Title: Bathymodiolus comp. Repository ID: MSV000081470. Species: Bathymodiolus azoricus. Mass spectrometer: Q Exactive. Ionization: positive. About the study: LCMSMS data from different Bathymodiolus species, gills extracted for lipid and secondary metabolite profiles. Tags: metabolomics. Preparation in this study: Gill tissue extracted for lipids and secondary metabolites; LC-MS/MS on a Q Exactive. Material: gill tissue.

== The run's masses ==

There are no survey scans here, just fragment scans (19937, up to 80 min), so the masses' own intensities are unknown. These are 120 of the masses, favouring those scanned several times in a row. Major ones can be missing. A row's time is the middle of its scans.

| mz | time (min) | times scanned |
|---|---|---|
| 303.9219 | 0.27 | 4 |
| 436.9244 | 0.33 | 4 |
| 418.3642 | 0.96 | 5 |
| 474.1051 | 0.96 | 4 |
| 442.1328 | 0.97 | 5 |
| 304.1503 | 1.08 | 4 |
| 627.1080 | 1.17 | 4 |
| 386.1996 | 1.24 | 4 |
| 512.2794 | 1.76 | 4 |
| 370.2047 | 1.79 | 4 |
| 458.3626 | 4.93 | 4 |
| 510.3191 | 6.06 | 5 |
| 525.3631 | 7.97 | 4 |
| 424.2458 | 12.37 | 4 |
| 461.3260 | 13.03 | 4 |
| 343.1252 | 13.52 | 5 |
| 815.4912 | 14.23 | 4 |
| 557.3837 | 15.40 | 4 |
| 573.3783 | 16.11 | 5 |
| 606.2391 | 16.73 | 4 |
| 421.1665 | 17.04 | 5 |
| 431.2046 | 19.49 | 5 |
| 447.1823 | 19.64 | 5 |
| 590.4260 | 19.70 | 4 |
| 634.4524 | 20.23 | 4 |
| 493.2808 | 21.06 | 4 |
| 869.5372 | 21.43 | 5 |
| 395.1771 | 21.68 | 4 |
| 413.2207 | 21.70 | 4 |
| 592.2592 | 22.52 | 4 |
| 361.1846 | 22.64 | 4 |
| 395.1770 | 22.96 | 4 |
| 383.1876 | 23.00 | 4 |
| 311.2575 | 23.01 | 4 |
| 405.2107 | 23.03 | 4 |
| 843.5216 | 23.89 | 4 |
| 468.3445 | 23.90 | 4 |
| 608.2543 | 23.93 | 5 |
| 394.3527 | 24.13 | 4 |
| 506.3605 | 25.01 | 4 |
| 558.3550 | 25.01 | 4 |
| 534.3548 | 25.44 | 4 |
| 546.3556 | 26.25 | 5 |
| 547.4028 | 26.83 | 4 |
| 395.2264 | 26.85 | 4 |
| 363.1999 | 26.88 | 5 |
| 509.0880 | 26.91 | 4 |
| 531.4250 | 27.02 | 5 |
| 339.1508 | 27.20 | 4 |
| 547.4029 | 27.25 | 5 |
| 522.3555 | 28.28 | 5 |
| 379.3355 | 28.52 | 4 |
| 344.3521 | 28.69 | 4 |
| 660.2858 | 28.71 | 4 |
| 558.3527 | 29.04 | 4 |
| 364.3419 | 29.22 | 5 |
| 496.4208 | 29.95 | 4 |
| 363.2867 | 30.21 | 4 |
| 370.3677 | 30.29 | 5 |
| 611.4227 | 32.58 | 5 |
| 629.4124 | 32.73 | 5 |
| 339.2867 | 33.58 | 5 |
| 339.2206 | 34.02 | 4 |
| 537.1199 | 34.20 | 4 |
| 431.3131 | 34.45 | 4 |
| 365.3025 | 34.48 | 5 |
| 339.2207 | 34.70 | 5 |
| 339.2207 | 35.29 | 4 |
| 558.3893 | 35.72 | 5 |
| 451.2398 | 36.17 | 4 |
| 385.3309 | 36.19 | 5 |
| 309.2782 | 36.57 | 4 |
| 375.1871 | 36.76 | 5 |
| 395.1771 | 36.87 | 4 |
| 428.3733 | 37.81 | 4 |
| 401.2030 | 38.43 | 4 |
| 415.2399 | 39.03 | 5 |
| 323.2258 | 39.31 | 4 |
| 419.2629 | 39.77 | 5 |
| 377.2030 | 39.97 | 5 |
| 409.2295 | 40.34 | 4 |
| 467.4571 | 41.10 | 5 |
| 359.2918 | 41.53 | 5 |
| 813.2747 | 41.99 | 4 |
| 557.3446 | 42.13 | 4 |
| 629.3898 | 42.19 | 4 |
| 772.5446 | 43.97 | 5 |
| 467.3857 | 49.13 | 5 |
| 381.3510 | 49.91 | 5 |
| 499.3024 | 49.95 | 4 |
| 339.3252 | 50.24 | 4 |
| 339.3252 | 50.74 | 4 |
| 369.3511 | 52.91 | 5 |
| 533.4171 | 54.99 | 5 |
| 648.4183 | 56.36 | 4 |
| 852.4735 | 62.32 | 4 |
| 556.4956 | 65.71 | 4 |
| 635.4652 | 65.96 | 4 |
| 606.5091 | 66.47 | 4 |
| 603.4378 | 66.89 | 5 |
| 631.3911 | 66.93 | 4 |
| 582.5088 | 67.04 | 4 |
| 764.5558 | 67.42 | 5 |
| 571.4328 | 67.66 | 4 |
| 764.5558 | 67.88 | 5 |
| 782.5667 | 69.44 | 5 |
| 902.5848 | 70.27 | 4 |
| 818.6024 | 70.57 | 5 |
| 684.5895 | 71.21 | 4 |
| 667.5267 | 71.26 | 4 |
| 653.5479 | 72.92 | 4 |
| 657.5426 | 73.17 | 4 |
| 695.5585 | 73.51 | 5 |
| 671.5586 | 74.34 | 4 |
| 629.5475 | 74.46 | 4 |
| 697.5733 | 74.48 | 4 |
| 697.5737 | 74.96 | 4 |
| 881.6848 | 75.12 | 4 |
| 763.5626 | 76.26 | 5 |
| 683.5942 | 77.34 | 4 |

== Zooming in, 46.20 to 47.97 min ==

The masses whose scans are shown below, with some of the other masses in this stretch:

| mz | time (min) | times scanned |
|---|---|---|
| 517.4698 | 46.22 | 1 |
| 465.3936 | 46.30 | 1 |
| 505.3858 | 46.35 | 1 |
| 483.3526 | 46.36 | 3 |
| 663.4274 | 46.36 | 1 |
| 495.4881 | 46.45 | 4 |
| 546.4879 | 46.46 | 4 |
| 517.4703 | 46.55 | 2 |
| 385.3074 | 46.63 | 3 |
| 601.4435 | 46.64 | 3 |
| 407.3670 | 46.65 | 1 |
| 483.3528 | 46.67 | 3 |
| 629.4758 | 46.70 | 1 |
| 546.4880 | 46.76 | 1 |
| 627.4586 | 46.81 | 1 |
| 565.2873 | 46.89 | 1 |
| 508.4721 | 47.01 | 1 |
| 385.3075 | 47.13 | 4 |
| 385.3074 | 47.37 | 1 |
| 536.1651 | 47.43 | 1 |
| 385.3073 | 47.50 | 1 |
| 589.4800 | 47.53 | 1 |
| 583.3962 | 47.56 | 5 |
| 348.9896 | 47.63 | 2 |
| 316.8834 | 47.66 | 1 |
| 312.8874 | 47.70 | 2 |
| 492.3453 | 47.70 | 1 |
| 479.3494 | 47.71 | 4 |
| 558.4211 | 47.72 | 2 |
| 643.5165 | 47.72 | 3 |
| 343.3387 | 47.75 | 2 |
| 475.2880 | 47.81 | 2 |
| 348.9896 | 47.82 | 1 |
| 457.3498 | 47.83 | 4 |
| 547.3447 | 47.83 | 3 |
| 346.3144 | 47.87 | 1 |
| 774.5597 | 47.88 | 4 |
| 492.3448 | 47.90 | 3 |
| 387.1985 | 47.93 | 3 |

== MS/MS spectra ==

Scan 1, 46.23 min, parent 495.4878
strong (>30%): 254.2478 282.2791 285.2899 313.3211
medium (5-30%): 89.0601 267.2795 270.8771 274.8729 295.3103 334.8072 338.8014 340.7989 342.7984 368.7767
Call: Likely formula C31H62N2O2 ([M+H]+, ion C31H63N2O2+).
Peak formulas, by exact mass:
m/z 254.2478 C16H32NO+
m/z 267.2795 C17H35N2+
m/z 282.2791 C18H36NO+
m/z 285.2899 C17H37N2O+
m/z 313.3211 C19H41N2O+ (C12H22O lost)
Possible structures for C31H62N2O2 [M+H]+ (probability):
CCCCCCCCCCCCCC(=O)N(C)CCCN(C)C(=O)CCCCCCCCCCC (in silico) (16%)
not listed (84%)

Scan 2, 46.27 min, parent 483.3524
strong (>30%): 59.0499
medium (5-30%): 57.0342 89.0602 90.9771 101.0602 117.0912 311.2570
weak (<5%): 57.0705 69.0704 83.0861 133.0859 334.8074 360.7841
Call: C24H50O9, [M+H]+: PPG (8) or an isomer (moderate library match). CC(O)COC(C)COC(C)COC(C)COC(C)COC(C)COC(C)COC(C)CO.
Peak formulas, by exact mass:
m/z 57.0342 C3H5O+
m/z 59.0499 C3H7O+
m/z 117.0912 C6H13O2+

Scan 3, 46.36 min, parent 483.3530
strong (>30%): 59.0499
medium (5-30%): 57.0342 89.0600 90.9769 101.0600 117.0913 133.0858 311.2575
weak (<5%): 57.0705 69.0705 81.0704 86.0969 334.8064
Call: [M+H]+ of C24H50O9. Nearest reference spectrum PPG (8), CC(O)COC(C)COC(C)COC(C)COC(C)COC(C)COC(C)COC(C)CO; the fit is partial, so an isomer is as likely.
Peak formulas, by exact mass:
m/z 57.0342 C3H5O+
m/z 59.0499 C3H7O+
m/z 117.0913 C6H13O2+

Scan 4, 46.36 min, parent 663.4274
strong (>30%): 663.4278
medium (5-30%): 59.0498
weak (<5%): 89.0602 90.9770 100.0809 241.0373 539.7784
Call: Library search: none. No confident formula. By mass alone: 89.0602 C4H9O2+, 59.0498 C3H7O+. Often a marker: 89.0602 (polyethylene glycol unit); isomers are possible.

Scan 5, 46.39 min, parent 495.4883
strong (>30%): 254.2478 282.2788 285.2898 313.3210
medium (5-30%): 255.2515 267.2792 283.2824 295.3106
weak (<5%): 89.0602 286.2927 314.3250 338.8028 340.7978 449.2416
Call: Likely formula C31H62N2O2 ([M+H]+, ion C31H63N2O2+).
Peak formulas, by exact mass:
m/z 254.2478 C16H32NO+
m/z 282.2788 C18H36NO+
m/z 285.2898 C17H37N2O+
m/z 295.3106 C19H39N2+
Possible structures for C31H62N2O2 [M+H]+ (probability):
CCCCCCCCCCCCCC(=O)N(C)CCCN(C)C(=O)CCCCCCCCCCC (in silico) (16%)
not listed (84%)

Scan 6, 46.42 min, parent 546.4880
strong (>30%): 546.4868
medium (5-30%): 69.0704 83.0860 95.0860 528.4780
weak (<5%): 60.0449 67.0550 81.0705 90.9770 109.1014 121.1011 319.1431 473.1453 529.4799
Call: Best ion formula, uncertain: C35H64NO3+.
Peak formulas, by exact mass:
m/z 60.0449 C2H6NO+
m/z 67.0550 C5H7+
m/z 69.0704 C5H9+
m/z 81.0705 C6H9+
m/z 83.0860 C6H11+
m/z 95.0860 C7H11+
m/z 109.1014 C8H13+
m/z 121.1011 C9H13+
m/z 528.4780 C35H62NO2+ (H2O lost)
m/z 546.4868 C35H64NO3+ (precursor)

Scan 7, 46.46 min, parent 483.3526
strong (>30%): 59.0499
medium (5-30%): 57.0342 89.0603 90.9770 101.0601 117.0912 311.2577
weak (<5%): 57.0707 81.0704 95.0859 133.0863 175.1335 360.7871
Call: Level 3: C24H50O9 | [M+H]+ | PPG (8) or isomer | CC(O)COC(C)COC(C)COC(C)COC(C)COC(C)COC(C)COC(C)CO.
Peak formulas, by exact mass:
m/z 57.0342 C3H5O+
m/z 59.0499 C3H7O+
m/z 117.0912 C6H13O2+
m/z 175.1335 C9H19O3+

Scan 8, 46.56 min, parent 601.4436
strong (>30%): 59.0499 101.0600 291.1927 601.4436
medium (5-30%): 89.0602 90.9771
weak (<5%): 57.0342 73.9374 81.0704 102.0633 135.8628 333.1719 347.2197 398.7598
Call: Best ion formula, uncertain: C35H62NaO6+.
Peak formulas, by exact mass:
m/z 57.0342 C3H5O+
m/z 59.0499 C3H7O+
m/z 81.0704 C6H9+
m/z 101.0600 C5H9O2+
m/z 347.2197 C19H32NaO4+
m/z 601.4436 C35H62NaO6+ (precursor)

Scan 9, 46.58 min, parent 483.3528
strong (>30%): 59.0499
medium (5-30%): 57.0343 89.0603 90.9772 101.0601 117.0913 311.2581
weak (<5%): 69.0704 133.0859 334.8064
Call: Tentative: PPG (8) (C24H50O9, [M+H]+), CC(O)COC(C)COC(C)COC(C)COC(C)COC(C)COC(C)COC(C)CO, or a close isomer.
Peak formulas, by exact mass:
m/z 57.0343 C3H5O+
m/z 59.0499 C3H7O+
m/z 117.0913 C6H13O2+

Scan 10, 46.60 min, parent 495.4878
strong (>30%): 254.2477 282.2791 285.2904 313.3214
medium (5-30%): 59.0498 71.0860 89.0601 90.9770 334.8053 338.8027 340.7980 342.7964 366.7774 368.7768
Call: Likely formula C31H62N2O2 ([M+H]+, ion C31H63N2O2+).
Peak formulas, by exact mass:
m/z 59.0498 C3H7O+
m/z 71.0860 C5H11+
m/z 254.2477 C16H32NO+
m/z 282.2791 C18H36NO+
m/z 285.2904 C17H37N2O+
m/z 313.3214 C19H41N2O+ (C12H22O lost)
Possible structures for C31H62N2O2 [M+H]+ (probability):
CCCCCCCCCCCCCC(=O)N(C)CCCN(C)C(=O)CCCCCCCCCCC (in silico) (16%)
not listed (84%)

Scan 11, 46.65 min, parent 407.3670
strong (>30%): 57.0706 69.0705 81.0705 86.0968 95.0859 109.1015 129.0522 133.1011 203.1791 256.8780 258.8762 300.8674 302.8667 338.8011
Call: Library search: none. No confident formula. By mass alone: 133.1011 C10H13+, 109.1015 C8H13+, 95.0859 C7H11+, 86.0968 C5H12N+, 81.0705 C6H9+, 69.0705 C5H9+, 57.0706 C4H9+.

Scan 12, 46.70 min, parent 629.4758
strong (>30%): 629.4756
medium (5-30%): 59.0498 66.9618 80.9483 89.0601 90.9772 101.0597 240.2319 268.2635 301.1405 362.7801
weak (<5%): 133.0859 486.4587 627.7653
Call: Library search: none. No confident formula. By mass alone: 133.0859 C6H13O3+, 101.0597 C5H9O2+, 89.0601 C4H9O2+, 59.0498 C3H7O+. Often a marker: 133.0859 (polyethylene glycol unit), 89.0601 (polyethylene glycol unit); isomers are possible.

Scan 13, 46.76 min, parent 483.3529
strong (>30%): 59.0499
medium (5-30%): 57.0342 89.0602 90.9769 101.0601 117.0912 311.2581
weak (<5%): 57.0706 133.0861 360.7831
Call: C24H50O9, [M+H]+: PPG (8) or an isomer (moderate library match). CC(O)COC(C)COC(C)COC(C)COC(C)COC(C)COC(C)COC(C)CO.
Peak formulas, by exact mass:
m/z 57.0342 C3H5O+
m/z 59.0499 C3H7O+
m/z 117.0912 C6H13O2+

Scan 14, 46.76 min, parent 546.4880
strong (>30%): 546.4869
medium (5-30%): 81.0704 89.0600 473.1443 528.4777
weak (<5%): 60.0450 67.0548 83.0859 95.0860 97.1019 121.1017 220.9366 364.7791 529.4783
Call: Best ion formula, uncertain: C35H64NO3+.
Peak formulas, by exact mass:
m/z 60.0450 C2H6NO+
m/z 67.0548 C5H7+
m/z 81.0704 C6H9+
m/z 83.0859 C6H11+
m/z 95.0860 C7H11+
m/z 97.1019 C7H13+
m/z 121.1017 C9H13+
m/z 528.4777 C35H62NO2+ (H2O lost)
m/z 546.4869 C35H64NO3+ (precursor)

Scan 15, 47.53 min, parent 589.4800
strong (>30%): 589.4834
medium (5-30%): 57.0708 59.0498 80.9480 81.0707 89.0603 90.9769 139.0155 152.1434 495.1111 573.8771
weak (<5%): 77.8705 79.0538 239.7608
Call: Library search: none. No confident formula. By mass alone: 152.1434 C10H18N+, 89.0603 C4H9O2+, 81.0707 C6H9+, 79.0538 C6H7+, 59.0498 C3H7O+. Often a marker: 89.0603 (polyethylene glycol unit); isomers are possible.

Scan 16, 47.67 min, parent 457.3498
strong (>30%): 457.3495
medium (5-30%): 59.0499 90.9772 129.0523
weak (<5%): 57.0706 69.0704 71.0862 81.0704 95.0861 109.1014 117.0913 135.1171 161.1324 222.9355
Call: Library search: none. No confident formula. By mass alone: 161.1324 C12H17+, 135.1171 C10H15+, 117.0913 C6H13O2+, 109.1014 C8H13+, 95.0861 C7H11+, 81.0704 C6H9+, 71.0862 C5H11+, 69.0704 C5H9+, 59.0499 C3H7O+, 57.0706 C4H9+.

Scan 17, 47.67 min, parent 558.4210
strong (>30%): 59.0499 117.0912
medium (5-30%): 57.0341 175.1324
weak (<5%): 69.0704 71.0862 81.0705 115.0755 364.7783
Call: Tentatively PPG (9), CC(O)COC(C)COC(C)COC(C)COC(C)COC(C)COC(C)COC(C)COC(C)CO (C27H56O10, [M+NH4]+). Class: Organooxygen compounds.
Peak formulas, by exact mass:
m/z 57.0341 C3H5O+
m/z 59.0499 C3H7O+
m/z 117.0912 C6H13O2+
Possible structures for C27H56O10 [M+NH4]+ (probability):
PPG (9), CC(O)COC(C)COC(C)COC(C)COC(C)COC(C)COC(C)COC(C)COC(C)CO (58%)
not listed (42%)

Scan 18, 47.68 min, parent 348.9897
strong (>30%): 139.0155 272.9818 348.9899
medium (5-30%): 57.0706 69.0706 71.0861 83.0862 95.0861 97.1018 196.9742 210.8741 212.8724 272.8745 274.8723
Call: [M+Na]+ of C9H18Cl3O4P; probably Tris(1-chloro-2-propyl)phosphate, CC(CCl)OP(=O)(OC(C)CCl)OC(C)CCl or a near isomer.
Peak formulas, by exact mass:
m/z 57.0706 C4H9+
m/z 69.0706 C5H9+
m/z 71.0861 C5H11+
m/z 83.0862 C6H11+
m/z 95.0861 C7H11+
m/z 97.1018 C7H13+
m/z 272.9818 C6H13Cl2NaO4P+ (C3H5Cl lost)
m/z 348.9899 C9H18Cl3NaO4P+ (precursor)
Possible structures for C9H18Cl3O4P [M+Na]+ (probability):
Tris(1-chloro-2-propyl)phosphate, CC(CCl)OP(=O)(OC(C)CCl)OC(C)CCl (29%)
Tris(3-chloropropyl) phosphate, O=P(OCCCCl)(OCCCCl)OCCCCl (5%)
bis(1-chloropropan-2-yl) 2-chloropropyl phosphate, CC(Cl)COP(=O)(OC(C)CCl)OC(C)CCl (4%)
Tris(2-chloropropyl) phosphate, CC(Cl)COP(=O)(OCC(C)Cl)OCC(C)Cl (3%)
not listed (59%)

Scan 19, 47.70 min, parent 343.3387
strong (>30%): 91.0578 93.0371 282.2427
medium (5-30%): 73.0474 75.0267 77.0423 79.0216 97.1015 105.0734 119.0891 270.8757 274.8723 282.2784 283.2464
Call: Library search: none. No confident formula. By mass alone: 97.1015 C7H13+.

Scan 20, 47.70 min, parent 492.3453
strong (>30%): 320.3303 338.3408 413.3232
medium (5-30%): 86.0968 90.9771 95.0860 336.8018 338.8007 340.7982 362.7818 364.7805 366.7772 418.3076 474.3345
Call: Best ion formula, uncertain: C25H51NO6P+. Another ion of the same compound would help confirm this.

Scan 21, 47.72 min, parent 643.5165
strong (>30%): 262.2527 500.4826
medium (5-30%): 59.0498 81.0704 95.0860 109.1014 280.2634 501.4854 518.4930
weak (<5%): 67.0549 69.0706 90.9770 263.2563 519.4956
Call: [M+H]+ of C36H71N2O5P; a weak lead is CCCCCCCCCC=CCCC=CC(O)C(COP(=O)(O)CCN)NC(=O)CCCCCCCCCCCCCCC or something close to it.
Peak formulas, by exact mass:
m/z 59.0498 C3H7O+
m/z 67.0549 C5H7+
m/z 81.0704 C6H9+
m/z 95.0860 C7H11+
m/z 109.1014 C8H13+
m/z 262.2527 C18H32N+
m/z 280.2634 C18H34NO+
m/z 500.4826 C34H62NO+
m/z 518.4930 C34H64NO2+ (C2H8NO3P lost)
Possible structures for C36H71N2O5P [M+H]+ (probability):
CCCCCCCCCC=CCCC=CC(O)C(COP(=O)(O)CCN)NC(=O)CCCCCCCCCCCCCCC (38%)
not listed (62%)

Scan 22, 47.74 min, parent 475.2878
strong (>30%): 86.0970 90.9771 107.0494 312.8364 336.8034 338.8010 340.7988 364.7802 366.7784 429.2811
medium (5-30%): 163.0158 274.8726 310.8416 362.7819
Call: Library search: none. No confident formula. By mass alone: 107.0494 C7H7O+, 86.0970 C5H12N+.

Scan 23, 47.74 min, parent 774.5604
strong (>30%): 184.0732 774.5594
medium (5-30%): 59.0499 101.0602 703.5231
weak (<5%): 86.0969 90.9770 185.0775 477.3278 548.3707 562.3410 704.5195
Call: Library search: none. No confident formula. By mass alone: 101.0602 C5H9O2+, 86.0969 C5H12N+.

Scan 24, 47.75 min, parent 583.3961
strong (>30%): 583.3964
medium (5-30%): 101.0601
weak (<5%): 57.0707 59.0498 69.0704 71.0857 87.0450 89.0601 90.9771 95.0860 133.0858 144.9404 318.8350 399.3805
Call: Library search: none. Tentative formulas, best first: C31H55N2O8+ 0.09. By mass alone: 101.0601 C5H9O2+, 89.0601 C4H9O2+, 59.0498 C3H7O+. Often a marker: 89.0601 (polyethylene glycol unit); isomers are possible.

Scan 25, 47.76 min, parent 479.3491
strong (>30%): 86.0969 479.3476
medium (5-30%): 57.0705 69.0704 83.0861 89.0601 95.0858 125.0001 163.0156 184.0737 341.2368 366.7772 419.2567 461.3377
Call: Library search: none. Tentative formulas, best first: C27H47N2O5+ 0.20. By mass alone: 95.0858 C7H11+, 89.0601 C4H9O2+, 86.0969 C5H12N+, 83.0861 C6H11+, 69.0704 C5H9+, 57.0705 C4H9+. Often a marker: 89.0601 (polyethylene glycol unit); isomers are possible.

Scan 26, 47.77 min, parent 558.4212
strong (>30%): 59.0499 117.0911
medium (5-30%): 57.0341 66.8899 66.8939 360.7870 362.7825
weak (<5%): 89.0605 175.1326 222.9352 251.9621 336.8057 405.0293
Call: Tentatively PPG (9), CC(O)COC(C)COC(C)COC(C)COC(C)COC(C)COC(C)COC(C)COC(C)CO (C27H56O10, [M+NH4]+). Class: Organooxygen compounds.
Peak formulas, by exact mass:
m/z 57.0341 C3H5O+
m/z 59.0499 C3H7O+
m/z 89.0605 C4H9O2+
m/z 117.0911 C6H13O2+
Possible structures for C27H56O10 [M+NH4]+ (probability):
PPG (9), CC(O)COC(C)COC(C)COC(C)COC(C)COC(C)COC(C)COC(C)COC(C)CO (57%)
not listed (43%)

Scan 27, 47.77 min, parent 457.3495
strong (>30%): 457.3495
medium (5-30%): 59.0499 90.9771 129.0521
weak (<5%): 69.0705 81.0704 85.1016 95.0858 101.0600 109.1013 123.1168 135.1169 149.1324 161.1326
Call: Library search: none. No confident formula. By mass alone: 161.1326 C12H17+, 149.1324 C11H17+, 135.1169 C10H15+, 123.1168 C9H15+, 109.1013 C8H13+, 101.0600 C5H9O2+, 95.0858 C7H11+, 85.1016 C6H13+, 81.0704 C6H9+, 69.0705 C5H9+, 59.0499 C3H7O+.

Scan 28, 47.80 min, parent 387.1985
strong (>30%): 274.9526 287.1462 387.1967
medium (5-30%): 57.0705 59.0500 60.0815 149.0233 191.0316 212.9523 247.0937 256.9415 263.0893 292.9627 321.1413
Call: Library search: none. No confident formula. By mass alone: 60.0815 C3H10N+, 57.0705 C4H9+.

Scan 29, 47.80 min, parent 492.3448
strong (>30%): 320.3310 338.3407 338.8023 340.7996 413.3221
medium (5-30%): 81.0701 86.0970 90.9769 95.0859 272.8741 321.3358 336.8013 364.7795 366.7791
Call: Best ion formula, uncertain: C25H51NO6P+. Another ion of the same compound would help confirm this.

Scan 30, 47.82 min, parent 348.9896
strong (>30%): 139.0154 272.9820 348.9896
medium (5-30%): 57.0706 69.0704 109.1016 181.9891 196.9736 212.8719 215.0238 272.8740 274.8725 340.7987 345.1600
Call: [M+Na]+ of C9H18Cl3O4P; probably Tris(1-chloro-2-propyl)phosphate, CC(CCl)OP(=O)(OC(C)CCl)OC(C)CCl or a near isomer.
Peak formulas, by exact mass:
m/z 57.0706 C4H9+
m/z 69.0704 C5H9+
m/z 109.1016 C8H13+
m/z 348.9896 C9H18Cl3NaO4P+ (precursor)
Possible structures for C9H18Cl3O4P [M+Na]+ (probability):
Tris(1-chloro-2-propyl)phosphate, CC(CCl)OP(=O)(OC(C)CCl)OC(C)CCl (29%)
Tris(3-chloropropyl) phosphate, O=P(OCCCCl)(OCCCCl)OCCCCl (5%)
bis(1-chloropropan-2-yl) 2-chloropropyl phosphate, CC(Cl)COP(=O)(OC(C)CCl)OC(C)CCl (4%)
Tris(2-chloropropyl) phosphate, CC(Cl)COP(=O)(OCC(C)Cl)OCC(C)Cl (3%)
not listed (59%)

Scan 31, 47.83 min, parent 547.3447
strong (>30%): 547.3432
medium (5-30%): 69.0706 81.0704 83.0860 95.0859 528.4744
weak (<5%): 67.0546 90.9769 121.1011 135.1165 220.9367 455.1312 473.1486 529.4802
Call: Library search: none. No confident formula. By mass alone: 121.1011 C9H13+, 95.0859 C7H11+, 83.0860 C6H11+, 81.0704 C6H9+, 69.0706 C5H9+, 67.0546 C5H7+.

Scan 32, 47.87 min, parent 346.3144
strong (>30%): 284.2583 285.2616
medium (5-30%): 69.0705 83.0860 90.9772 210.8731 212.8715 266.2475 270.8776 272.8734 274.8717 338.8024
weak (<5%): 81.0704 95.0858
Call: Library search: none. No confident formula. By mass alone: 83.0860 C6H11+, 69.0705 C5H9+.

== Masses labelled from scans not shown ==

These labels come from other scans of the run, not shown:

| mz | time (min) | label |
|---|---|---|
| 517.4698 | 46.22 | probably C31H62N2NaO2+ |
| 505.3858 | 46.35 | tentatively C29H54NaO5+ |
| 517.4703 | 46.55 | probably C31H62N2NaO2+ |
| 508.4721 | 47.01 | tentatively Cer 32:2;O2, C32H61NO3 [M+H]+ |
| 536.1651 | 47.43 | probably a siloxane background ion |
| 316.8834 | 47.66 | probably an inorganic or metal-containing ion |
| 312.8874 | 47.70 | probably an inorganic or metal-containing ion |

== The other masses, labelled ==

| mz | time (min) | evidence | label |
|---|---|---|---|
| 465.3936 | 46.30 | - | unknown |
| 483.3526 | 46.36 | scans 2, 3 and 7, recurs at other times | tentatively PPG (8) or an isomer, C24H50O9 [M+H]+, usually a lab contaminant (perhaps background, or a peak's tail) |
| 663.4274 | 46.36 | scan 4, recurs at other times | unknown (perhaps background, or a peak's tail) |
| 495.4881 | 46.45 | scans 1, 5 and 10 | probably C31H62N2O2 [M+H]+ |
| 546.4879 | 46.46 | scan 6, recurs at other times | tentatively C35H64NO3+ (perhaps background, or a peak's tail) |
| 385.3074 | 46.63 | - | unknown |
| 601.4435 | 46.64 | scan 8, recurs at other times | tentatively C35H62NaO6+ (perhaps background, or a peak's tail) |
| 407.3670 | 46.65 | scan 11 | unknown |
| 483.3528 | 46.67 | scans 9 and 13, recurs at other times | tentatively PPG (8) or an isomer, C24H50O9 [M+H]+, usually a lab contaminant (perhaps background, or a peak's tail) |
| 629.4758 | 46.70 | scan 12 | unknown |
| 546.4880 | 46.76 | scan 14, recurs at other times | tentatively C35H64NO3+ (perhaps background, or a peak's tail) |
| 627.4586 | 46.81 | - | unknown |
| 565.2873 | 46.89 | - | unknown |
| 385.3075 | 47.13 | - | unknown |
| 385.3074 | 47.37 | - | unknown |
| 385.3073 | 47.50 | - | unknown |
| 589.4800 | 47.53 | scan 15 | unknown |
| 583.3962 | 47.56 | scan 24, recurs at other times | unknown (perhaps background, or a peak's tail) |
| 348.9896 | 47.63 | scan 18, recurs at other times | likely Tris(1-chloro-2-propyl)phosphate or an isomer, C9H18Cl3O4P [M+Na]+, usually a lab contaminant (perhaps background, or a peak's tail) |
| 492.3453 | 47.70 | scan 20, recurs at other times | tentatively C25H51NO6P+ (perhaps background, or a peak's tail) |
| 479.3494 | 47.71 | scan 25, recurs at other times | unknown (perhaps background, or a peak's tail) |
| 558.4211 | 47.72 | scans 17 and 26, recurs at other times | tentatively PPG (9), C27H56O10 [M+NH4]+, usually a lab contaminant (perhaps background, or a peak's tail) |
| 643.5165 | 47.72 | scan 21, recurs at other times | tentatively CCCCCCCCCC=CCCC=CC(O)C(COP(=O)(O)CCN)NC(=O)CCCCCCCCCCCCCCC or an isomer, C36H71N2O5P [M+H]+ (perhaps background, or a peak's tail) |
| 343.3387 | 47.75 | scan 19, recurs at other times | unknown (perhaps background, or a peak's tail) |
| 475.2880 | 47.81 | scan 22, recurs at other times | unknown (perhaps background, or a peak's tail) |
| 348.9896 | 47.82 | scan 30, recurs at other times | likely Tris(1-chloro-2-propyl)phosphate or an isomer, C9H18Cl3O4P [M+Na]+, usually a lab contaminant (perhaps background, or a peak's tail) |
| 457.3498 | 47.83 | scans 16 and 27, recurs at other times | unknown (perhaps background, or a peak's tail) |
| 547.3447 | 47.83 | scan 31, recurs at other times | unknown (perhaps background, or a peak's tail) |
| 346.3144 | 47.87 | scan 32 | unknown |
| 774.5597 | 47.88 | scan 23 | unknown |
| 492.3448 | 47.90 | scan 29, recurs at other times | tentatively C25H51NO6P+ (perhaps background, or a peak's tail) |
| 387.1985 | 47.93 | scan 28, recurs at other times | unknown (perhaps background, or a peak's tail) |